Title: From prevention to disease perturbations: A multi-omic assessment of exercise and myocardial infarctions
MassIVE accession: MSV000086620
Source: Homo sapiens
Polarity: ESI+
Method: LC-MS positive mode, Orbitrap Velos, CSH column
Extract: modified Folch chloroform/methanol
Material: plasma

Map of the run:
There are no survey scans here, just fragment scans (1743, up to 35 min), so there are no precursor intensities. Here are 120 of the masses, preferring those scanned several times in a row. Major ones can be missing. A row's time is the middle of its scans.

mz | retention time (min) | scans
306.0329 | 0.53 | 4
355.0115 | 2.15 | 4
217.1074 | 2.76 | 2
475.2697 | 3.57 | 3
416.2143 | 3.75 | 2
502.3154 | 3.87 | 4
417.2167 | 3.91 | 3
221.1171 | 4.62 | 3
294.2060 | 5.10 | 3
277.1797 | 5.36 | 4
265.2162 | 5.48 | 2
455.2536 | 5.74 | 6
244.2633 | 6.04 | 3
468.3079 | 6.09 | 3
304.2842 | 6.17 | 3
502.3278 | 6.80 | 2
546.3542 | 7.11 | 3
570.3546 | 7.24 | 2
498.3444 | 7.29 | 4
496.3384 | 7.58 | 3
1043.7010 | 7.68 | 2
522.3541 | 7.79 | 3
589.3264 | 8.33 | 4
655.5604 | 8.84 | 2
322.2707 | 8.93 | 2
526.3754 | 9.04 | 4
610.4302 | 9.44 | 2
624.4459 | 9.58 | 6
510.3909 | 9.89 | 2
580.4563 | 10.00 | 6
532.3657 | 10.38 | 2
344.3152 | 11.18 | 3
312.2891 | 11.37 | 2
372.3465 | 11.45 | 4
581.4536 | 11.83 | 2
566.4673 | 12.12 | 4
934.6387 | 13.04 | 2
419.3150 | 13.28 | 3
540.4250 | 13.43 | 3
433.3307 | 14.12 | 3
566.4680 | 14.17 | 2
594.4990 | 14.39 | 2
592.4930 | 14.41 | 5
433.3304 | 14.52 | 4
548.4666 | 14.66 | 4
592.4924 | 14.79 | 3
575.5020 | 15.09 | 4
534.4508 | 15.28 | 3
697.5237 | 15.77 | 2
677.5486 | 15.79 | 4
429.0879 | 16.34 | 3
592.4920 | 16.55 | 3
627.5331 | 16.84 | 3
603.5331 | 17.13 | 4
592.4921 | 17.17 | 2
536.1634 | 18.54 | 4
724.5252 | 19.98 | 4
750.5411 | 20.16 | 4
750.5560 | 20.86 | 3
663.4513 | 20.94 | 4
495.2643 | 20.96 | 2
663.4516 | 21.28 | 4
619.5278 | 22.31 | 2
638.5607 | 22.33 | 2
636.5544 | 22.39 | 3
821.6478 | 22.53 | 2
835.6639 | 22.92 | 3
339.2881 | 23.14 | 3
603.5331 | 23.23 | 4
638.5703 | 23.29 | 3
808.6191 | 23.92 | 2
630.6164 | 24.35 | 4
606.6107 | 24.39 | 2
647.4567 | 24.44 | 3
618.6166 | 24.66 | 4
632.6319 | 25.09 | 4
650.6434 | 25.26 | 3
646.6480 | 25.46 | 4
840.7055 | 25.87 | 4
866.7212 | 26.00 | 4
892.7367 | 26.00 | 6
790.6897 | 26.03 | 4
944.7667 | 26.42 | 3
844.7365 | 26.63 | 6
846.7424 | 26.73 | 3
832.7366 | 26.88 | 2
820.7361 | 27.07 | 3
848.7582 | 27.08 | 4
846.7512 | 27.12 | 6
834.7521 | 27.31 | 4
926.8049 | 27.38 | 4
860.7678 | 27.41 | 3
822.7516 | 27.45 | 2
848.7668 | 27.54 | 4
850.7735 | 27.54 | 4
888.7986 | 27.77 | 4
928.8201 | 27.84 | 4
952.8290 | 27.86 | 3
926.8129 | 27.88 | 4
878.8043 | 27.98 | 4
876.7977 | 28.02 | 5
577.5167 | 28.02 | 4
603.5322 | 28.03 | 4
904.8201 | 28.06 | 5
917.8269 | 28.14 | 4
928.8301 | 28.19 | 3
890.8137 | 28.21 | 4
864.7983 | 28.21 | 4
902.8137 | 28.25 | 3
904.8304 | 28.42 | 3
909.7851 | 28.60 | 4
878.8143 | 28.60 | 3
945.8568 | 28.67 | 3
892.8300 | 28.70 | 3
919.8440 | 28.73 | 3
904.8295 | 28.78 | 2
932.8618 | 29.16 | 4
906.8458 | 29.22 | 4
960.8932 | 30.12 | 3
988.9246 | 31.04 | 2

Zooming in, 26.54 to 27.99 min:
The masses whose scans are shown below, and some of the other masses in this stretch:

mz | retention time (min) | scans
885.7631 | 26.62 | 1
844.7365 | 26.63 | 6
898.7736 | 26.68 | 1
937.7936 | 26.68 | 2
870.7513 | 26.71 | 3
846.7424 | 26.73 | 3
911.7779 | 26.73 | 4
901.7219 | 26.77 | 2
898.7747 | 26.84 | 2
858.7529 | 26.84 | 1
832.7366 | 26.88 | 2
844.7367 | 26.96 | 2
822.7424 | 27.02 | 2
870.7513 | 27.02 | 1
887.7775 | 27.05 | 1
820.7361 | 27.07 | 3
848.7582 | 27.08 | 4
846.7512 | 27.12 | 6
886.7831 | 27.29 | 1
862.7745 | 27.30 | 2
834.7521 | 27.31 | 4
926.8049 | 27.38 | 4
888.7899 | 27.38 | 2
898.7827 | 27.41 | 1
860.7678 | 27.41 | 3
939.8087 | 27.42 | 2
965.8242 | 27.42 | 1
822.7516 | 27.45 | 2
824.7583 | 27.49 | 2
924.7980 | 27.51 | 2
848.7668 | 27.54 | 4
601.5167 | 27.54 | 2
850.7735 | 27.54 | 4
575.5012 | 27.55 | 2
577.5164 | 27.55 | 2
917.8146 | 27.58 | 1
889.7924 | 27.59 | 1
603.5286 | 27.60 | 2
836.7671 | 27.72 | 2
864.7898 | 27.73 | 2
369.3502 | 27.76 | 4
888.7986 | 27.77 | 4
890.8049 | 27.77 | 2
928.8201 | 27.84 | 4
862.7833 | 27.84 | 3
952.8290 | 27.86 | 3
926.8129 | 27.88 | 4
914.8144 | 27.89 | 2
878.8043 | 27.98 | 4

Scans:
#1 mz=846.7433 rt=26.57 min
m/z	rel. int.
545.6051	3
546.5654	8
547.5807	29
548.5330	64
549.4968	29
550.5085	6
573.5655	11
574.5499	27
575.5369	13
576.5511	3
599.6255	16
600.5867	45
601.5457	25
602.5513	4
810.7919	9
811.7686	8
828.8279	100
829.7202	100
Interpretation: The ion is C53H98NO6+. What was isolated is the M+2 isotope of that ion.

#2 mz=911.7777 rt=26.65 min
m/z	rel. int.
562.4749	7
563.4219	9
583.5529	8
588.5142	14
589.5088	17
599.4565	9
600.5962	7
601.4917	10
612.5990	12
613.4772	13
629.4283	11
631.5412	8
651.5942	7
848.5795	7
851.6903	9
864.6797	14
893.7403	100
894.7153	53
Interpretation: The ion is C57H103N2O6+. This ion alone may not settle the call.

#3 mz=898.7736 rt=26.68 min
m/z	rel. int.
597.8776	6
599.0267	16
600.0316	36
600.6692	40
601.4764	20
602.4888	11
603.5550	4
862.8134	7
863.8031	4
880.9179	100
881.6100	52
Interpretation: Best ion formula, uncertain: C57H102NO6+. What was isolated is the M+2 isotope of that ion.

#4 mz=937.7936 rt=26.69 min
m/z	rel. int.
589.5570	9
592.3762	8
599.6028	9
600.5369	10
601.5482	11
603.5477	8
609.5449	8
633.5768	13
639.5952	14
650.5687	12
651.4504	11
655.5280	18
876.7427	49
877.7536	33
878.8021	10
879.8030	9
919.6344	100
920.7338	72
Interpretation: Best ion formula, uncertain: C59H105N2O6+. This ion alone may not settle the call.

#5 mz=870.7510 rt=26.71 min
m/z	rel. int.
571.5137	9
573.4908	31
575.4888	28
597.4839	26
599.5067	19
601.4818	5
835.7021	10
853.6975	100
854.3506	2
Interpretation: Best ion formula, uncertain: C55H100NO6+.

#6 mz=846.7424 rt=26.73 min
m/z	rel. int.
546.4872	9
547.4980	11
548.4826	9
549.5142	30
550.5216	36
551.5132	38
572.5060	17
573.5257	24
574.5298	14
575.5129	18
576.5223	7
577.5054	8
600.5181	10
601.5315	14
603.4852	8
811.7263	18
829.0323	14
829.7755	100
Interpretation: Best ion formula, uncertain: C53H98NO6+. What was isolated is the M+2 isotope of that ion.

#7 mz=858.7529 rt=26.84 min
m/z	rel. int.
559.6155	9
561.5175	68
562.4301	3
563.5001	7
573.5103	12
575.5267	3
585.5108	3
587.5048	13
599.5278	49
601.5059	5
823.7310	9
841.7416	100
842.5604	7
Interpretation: Best ion formula, uncertain: C54H100NO6+. Some main peaks are unassigned, so the spectrum may be mixed.

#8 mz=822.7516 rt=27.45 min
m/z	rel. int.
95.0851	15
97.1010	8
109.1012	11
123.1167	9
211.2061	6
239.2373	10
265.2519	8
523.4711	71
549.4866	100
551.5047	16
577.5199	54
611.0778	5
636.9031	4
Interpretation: Level 3: TG 48:1 | C51H96O6 | [M+NH4]+. Sum composition; the individual chains are not resolved.
Fragment ions: 95.0851: C7H11+ | 97.1010: C7H13+ | 109.1012: C8H13+ | 123.1167: C9H15+ | 211.2061: C14H27O+ | 239.2373: C16H31O+ | 265.2519: C18H33O+ | 523.4711: C33H63O4+ | 549.4866: C35H65O4+ | 551.5047: C35H67O4+ | 577.5199: C37H69O4+

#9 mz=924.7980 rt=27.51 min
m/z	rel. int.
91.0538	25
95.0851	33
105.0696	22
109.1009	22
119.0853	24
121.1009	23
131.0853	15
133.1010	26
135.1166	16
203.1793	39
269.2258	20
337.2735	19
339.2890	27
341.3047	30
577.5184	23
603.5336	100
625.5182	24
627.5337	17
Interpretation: [M+NH4]+ of TG 56:6, C59H102O6 (rule-based lipid annotation).
Fragment ions: 91.0538: C7H7+ | 95.0851: C7H11+ | 105.0696: C8H9+ | 109.1009: C8H13+ | 119.0853: C9H11+ | 121.1009: C9H13+ | 131.0853: C10H11+ | 133.1010: C10H13+ | 135.1166: C10H15+ | 203.1793: C15H23+ | 269.2258: C20H29+ | 337.2735: C21H37O3+ | 339.2890: C21H39O3+ | 341.3047: C21H41O3+ | 577.5184: C37H69O4+ | 603.5336: C39H71O4+ | 625.5182: C41H69O4+ | 627.5337: C41H71O4+

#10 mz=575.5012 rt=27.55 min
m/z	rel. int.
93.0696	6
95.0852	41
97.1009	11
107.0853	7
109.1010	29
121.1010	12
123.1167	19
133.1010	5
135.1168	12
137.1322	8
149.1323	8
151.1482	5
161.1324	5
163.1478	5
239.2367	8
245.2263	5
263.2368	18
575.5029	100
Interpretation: The ion is C37H67O4+. (p = 0.99). Likely class: Glycerolipids.
Fragment ions: 93.0696: C7H9+ | 95.0852: C7H11+ | 97.1009: C7H13+ | 107.0853: C8H11+ | 109.1010: C8H13+ | 121.1010: C9H13+ | 123.1167: C9H15+ | 133.1010: C10H13+ | 135.1168: C10H15+ | 137.1322: C10H17+ | 149.1323: C11H17+ | 151.1482: C11H19+ | 161.1324: C12H17+ | 163.1478: C12H19+ | 239.2367: C16H31O+ | 245.2263: C18H29+ | 263.2368: C18H31O+ | 575.5029: C37H67O4+ (precursor)

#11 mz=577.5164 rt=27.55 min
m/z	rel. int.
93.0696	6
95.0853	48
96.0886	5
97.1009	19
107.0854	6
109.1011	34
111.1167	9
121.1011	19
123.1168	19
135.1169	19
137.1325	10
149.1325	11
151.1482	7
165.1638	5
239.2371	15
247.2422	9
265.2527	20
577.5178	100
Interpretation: The ion is C37H69O4+. (p = 1.00). Likely class: Glycerolipids.
Fragment ions: 93.0696: C7H9+ | 95.0853: C7H11+ | 97.1009: C7H13+ | 107.0854: C8H11+ | 109.1011: C8H13+ | 111.1167: C8H15+ | 121.1011: C9H13+ | 123.1168: C9H15+ | 135.1169: C10H15+ | 137.1325: C10H17+ | 149.1325: C11H17+ | 151.1482: C11H19+ | 165.1638: C12H21+ | 239.2371: C16H31O+ | 247.2422: C18H31+ | 265.2527: C18H33O+ | 577.5178: C37H69O4+ (precursor)

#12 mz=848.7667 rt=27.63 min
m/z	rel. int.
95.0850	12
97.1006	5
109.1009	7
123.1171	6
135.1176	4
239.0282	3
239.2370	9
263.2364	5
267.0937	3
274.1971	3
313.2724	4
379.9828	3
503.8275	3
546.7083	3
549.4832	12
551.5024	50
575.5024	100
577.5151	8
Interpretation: Level 3: TG 50:2 | C53H98O6 | [M+NH4]+. Sum composition; the individual chains are not resolved.
Fragment ions: 95.0850: C7H11+ | 97.1006: C7H13+ | 109.1009: C8H13+ | 123.1171: C9H15+ | 239.2370: C16H31O+ | 263.2364: C18H31O+ | 551.5024: C35H67O4+ | 575.5024: C37H67O4+

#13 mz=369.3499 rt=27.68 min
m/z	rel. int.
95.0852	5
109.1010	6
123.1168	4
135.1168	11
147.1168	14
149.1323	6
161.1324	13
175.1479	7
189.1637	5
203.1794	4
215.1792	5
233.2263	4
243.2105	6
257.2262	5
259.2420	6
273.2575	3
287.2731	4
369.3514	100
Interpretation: The ion is C27H45+. (p = 1.00). Likely class: Steroids and steroid derivatives.
Fragment ions: 95.0852: C7H11+ | 109.1010: C8H13+ | 123.1168: C9H15+ | 135.1168: C10H15+ | 147.1168: C11H15+ | 149.1323: C11H17+ | 161.1324: C12H17+ | 175.1479: C13H19+ | 189.1637: C14H21+ | 203.1794: C15H23+ | 215.1792: C16H23+ | 233.2263: C17H29+ | 243.2105: C18H27+ | 257.2262: C19H29+ | 259.2420: C19H31+ | 273.2575: C20H33+ | 287.2731: C21H35+ | 369.3514: C27H45+ (precursor)

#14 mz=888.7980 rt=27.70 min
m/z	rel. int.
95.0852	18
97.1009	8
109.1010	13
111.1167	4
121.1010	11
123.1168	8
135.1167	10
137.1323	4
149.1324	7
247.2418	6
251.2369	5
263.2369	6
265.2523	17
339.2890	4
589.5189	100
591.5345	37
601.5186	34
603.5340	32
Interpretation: triacylglycerol; TG 53:3; C56H102O6; [M+NH4]+. Sum composition; the individual chains are not resolved.
Fragment ions: 95.0852: C7H11+ | 97.1009: C7H13+ | 109.1010: C8H13+ | 111.1167: C8H15+ | 121.1010: C9H13+ | 123.1168: C9H15+ | 135.1167: C10H15+ | 149.1324: C11H17+ | 247.2418: C18H31+ | 251.2369: C17H31O+ | 263.2369: C18H31O+ | 265.2523: C18H33O+ | 339.2890: C21H39O3+ | 589.5189: C38H69O4+ | 591.5345: C38H71O4+ | 601.5186: C39H69O4+ | 603.5340: C39H71O4+

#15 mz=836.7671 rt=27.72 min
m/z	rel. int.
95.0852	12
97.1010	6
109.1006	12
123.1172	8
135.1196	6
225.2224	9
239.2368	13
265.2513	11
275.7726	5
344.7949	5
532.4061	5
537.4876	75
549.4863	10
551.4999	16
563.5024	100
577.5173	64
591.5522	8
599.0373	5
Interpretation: triacylglycerol; TG 49:1; C52H98O6; [M+NH4]+. Sum composition; the individual chains are not resolved.
Fragment ions: 95.0852: C7H11+ | 97.1010: C7H13+ | 109.1006: C8H13+ | 123.1172: C9H15+ | 239.2368: C16H31O+ | 537.4876: C34H65O4+ | 549.4863: C35H65O4+ | 563.5024: C36H67O4+ | 577.5173: C37H69O4+

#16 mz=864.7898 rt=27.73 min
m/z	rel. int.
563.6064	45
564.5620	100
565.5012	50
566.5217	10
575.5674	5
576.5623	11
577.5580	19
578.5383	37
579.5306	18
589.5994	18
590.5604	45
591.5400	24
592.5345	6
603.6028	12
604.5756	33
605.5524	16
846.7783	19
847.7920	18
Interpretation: Best ion formula, uncertain: C54H104NO6+. What was isolated is the M+2 isotope of that ion.

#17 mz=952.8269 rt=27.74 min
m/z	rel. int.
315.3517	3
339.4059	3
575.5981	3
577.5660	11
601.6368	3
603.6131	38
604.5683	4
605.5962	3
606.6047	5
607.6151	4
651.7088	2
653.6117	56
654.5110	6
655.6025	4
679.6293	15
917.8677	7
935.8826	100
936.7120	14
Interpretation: Best ion formula, uncertain: C61H110NO6+. A better scan would help confirm this.

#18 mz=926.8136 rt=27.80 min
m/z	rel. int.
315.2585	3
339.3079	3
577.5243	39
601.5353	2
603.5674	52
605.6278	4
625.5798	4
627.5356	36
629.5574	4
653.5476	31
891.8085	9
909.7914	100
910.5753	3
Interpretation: Likely formula C59H104O6 ([M+NH4]+, ion C59H108NO6+). (p = 1.00). Likely class: Glycerolipids.
Fragment ions: 627.5356: C41H71O4+ | 653.5476: C43H73O4+ | 909.7914: C59H105O6+

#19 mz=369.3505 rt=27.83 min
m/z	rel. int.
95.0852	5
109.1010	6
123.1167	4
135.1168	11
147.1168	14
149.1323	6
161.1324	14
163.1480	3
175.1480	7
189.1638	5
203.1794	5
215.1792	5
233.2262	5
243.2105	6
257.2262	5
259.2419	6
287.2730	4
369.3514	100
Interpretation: The ion is C27H45+. (p = 1.00). Likely class: Steroids and steroid derivatives.
Fragment ions: 95.0852: C7H11+ | 109.1010: C8H13+ | 123.1167: C9H15+ | 135.1168: C10H15+ | 147.1168: C11H15+ | 149.1323: C11H17+ | 161.1324: C12H17+ | 163.1480: C12H19+ | 175.1480: C13H19+ | 189.1638: C14H21+ | 203.1794: C15H23+ | 215.1792: C16H23+ | 233.2262: C17H29+ | 243.2105: C18H27+ | 257.2262: C19H29+ | 259.2419: C19H31+ | 287.2730: C21H35+ | 369.3514: C27H45+ (precursor)

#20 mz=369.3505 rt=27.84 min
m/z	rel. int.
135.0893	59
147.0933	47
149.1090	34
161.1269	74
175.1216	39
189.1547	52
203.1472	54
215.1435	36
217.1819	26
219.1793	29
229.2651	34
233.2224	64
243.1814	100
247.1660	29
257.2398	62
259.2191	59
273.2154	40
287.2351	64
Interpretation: The ion is C27H45+. A better scan would help confirm this. Some main peaks are unassigned, so the spectrum may be mixed.

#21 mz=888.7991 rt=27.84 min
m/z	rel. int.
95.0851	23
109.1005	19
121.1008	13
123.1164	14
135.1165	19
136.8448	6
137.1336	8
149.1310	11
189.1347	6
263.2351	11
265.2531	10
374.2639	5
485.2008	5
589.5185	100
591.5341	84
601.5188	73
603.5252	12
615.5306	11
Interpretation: [M+NH4]+ of TG 53:3, C56H102O6 (rule-based lipid annotation).
Fragment ions: 95.0851: C7H11+ | 109.1005: C8H13+ | 121.1008: C9H13+ | 123.1164: C9H15+ | 135.1165: C10H15+ | 265.2531: C18H33O+ | 589.5185: C38H69O4+ | 591.5341: C38H71O4+ | 601.5188: C39H69O4+

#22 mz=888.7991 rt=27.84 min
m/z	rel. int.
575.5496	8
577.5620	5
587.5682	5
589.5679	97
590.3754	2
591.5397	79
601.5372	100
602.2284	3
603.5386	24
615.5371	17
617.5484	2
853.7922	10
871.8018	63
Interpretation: The ion is C56H106NO6+. A better scan would help confirm this.

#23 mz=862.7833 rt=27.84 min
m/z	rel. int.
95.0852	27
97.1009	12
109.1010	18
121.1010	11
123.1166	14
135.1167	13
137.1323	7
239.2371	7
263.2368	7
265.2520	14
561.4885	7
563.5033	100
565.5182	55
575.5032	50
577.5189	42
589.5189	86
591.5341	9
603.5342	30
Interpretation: Lipid: TG 51:2 (C54H100O6, [M+NH4]+).
Fragment ions: 95.0852: C7H11+ | 97.1009: C7H13+ | 109.1010: C8H13+ | 121.1010: C9H13+ | 123.1166: C9H15+ | 135.1167: C10H15+ | 137.1323: C10H17+ | 239.2371: C16H31O+ | 263.2368: C18H31O+ | 265.2520: C18H33O+ | 561.4885: C36H65O4+ | 563.5033: C36H67O4+ | 565.5182: C36H69O4+ | 575.5032: C37H67O4+ | 577.5189: C37H69O4+ | 589.5189: C38H69O4+ | 591.5341: C38H71O4+ | 603.5342: C39H71O4+

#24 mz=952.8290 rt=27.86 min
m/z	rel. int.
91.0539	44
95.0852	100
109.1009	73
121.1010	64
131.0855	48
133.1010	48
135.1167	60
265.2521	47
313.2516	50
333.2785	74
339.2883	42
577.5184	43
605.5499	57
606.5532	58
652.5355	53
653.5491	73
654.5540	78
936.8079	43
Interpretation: Level 3: TG 58:6 | C61H106O6 | [M+NH4]+. Only the total of carbons and double bonds is known.
Fragment ions: 91.0539: C7H7+ | 95.0852: C7H11+ | 109.1009: C8H13+ | 121.1010: C9H13+ | 131.0855: C10H11+ | 133.1010: C10H13+ | 135.1167: C10H15+ | 265.2521: C18H33O+ | 313.2516: C22H33O+ | 333.2785: C22H37O2+ | 339.2883: C21H39O3+ | 577.5184: C37H69O4+ | 605.5499: C39H73O4+ | 653.5491: C43H73O4+

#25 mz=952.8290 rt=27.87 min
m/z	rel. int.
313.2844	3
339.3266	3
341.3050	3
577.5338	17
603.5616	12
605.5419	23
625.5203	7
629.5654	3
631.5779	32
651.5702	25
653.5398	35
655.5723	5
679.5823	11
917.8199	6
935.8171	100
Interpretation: The ion is C61H110NO6+. A better scan would help confirm this.

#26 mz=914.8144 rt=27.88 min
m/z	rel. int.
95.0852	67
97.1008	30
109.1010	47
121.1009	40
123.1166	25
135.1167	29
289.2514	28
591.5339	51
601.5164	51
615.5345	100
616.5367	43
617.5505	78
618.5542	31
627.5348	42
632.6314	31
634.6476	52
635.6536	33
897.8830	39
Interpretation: The ion is C58H108NO6+. (p = 1.00). Likely class: Glycerolipids.
Fragment ions: 95.0852: C7H11+ | 97.1008: C7H13+ | 109.1010: C8H13+ | 121.1009: C9H13+ | 123.1166: C9H15+ | 135.1167: C10H15+ | 289.2514: C20H33O+ | 591.5339: C38H71O4+ | 615.5345: C40H71O4+ | 617.5505: C40H73O4+ | 627.5348: C41H71O4+ | 632.6314: C42H82NO2+ | 634.6476: C42H84NO2+

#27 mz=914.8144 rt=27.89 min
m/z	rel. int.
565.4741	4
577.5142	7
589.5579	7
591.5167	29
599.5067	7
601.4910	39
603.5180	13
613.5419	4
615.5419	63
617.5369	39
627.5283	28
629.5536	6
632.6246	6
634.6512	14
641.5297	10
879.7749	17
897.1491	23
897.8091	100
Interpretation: The ion is C58H108NO6+.

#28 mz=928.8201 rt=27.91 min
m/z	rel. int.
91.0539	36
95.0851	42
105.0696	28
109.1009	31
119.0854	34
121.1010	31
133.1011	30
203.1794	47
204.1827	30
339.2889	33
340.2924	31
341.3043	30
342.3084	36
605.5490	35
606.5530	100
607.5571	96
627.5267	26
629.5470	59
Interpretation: Best ion formula, uncertain: C59H108NO6+. (p = 0.85) Likely class: Glycerolipids. What was isolated is the M+2 isotope of that ion.

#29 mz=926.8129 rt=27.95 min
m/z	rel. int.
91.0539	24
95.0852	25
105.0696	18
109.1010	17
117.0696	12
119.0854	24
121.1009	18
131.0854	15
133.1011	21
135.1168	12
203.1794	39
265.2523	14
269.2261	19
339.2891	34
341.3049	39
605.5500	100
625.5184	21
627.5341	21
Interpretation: Level 3: TG 56:5 | C59H104O6 | [M+NH4]+. Only the total of carbons and double bonds is known.
Fragment ions: 91.0539: C7H7+ | 95.0852: C7H11+ | 105.0696: C8H9+ | 109.1010: C8H13+ | 117.0696: C9H9+ | 119.0854: C9H11+ | 121.1009: C9H13+ | 131.0854: C10H11+ | 133.1011: C10H13+ | 135.1168: C10H15+ | 203.1794: C15H23+ | 265.2523: C18H33O+ | 269.2261: C20H29+ | 339.2891: C21H39O3+ | 341.3049: C21H41O3+ | 605.5500: C39H73O4+ | 625.5184: C41H69O4+ | 627.5341: C41H71O4+

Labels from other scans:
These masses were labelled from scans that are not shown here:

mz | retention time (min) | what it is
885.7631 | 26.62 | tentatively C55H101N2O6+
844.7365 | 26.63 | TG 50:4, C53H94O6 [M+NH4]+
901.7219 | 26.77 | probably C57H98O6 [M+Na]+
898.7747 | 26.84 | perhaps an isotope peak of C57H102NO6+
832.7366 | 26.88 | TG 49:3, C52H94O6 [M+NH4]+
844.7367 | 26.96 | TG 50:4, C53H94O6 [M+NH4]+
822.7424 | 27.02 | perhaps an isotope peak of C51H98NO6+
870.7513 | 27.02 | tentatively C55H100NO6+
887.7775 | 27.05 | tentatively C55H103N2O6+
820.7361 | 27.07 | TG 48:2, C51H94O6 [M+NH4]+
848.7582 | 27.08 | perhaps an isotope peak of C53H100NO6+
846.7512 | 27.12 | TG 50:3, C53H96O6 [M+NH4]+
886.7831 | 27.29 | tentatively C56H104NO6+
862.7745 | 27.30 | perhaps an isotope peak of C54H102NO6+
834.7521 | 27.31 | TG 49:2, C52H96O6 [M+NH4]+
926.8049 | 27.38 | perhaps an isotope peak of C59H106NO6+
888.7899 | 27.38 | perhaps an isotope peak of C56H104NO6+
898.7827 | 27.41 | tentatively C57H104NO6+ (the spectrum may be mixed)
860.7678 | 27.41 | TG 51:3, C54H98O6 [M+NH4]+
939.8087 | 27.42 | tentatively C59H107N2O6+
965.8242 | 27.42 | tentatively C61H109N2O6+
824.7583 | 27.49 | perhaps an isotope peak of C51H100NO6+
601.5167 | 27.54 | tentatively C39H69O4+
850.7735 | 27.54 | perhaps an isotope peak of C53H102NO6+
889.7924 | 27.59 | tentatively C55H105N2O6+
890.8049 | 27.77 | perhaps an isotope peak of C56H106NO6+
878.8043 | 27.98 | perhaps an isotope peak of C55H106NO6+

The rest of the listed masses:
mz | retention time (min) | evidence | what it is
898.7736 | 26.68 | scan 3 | perhaps an isotope peak of C57H102NO6+
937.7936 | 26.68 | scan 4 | tentatively C59H105N2O6+
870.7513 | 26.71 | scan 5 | tentatively C55H100NO6+
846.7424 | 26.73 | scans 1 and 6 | perhaps an isotope peak of C53H98NO6+
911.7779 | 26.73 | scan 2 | probably C57H103N2O6+
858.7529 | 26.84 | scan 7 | tentatively C54H100NO6+ (the spectrum may be mixed)
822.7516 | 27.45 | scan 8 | TG 48:1, C51H96O6 [M+NH4]+
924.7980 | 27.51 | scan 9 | TG 56:6, C59H102O6 [M+NH4]+
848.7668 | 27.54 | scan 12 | TG 50:2, C53H98O6 [M+NH4]+
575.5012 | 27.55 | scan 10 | C37H67O4+
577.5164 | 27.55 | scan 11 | C37H69O4+
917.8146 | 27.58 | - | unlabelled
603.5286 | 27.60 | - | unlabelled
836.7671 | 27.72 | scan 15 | TG 49:1, C52H98O6 [M+NH4]+
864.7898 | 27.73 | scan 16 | perhaps an isotope peak of C54H104NO6+
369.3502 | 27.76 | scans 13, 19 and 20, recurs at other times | C27H45+ (perhaps background, or a peak's tail)
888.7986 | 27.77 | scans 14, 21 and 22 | TG 53:3, C56H102O6 [M+NH4]+
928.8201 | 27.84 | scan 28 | perhaps an isotope peak of C59H108NO6+
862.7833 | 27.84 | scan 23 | TG 51:2, C54H100O6 [M+NH4]+
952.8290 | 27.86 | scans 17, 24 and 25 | TG 58:6, C61H106O6 [M+NH4]+
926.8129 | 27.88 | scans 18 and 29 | TG 56:5, C59H104O6 [M+NH4]+
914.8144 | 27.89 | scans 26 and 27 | C58H108NO6+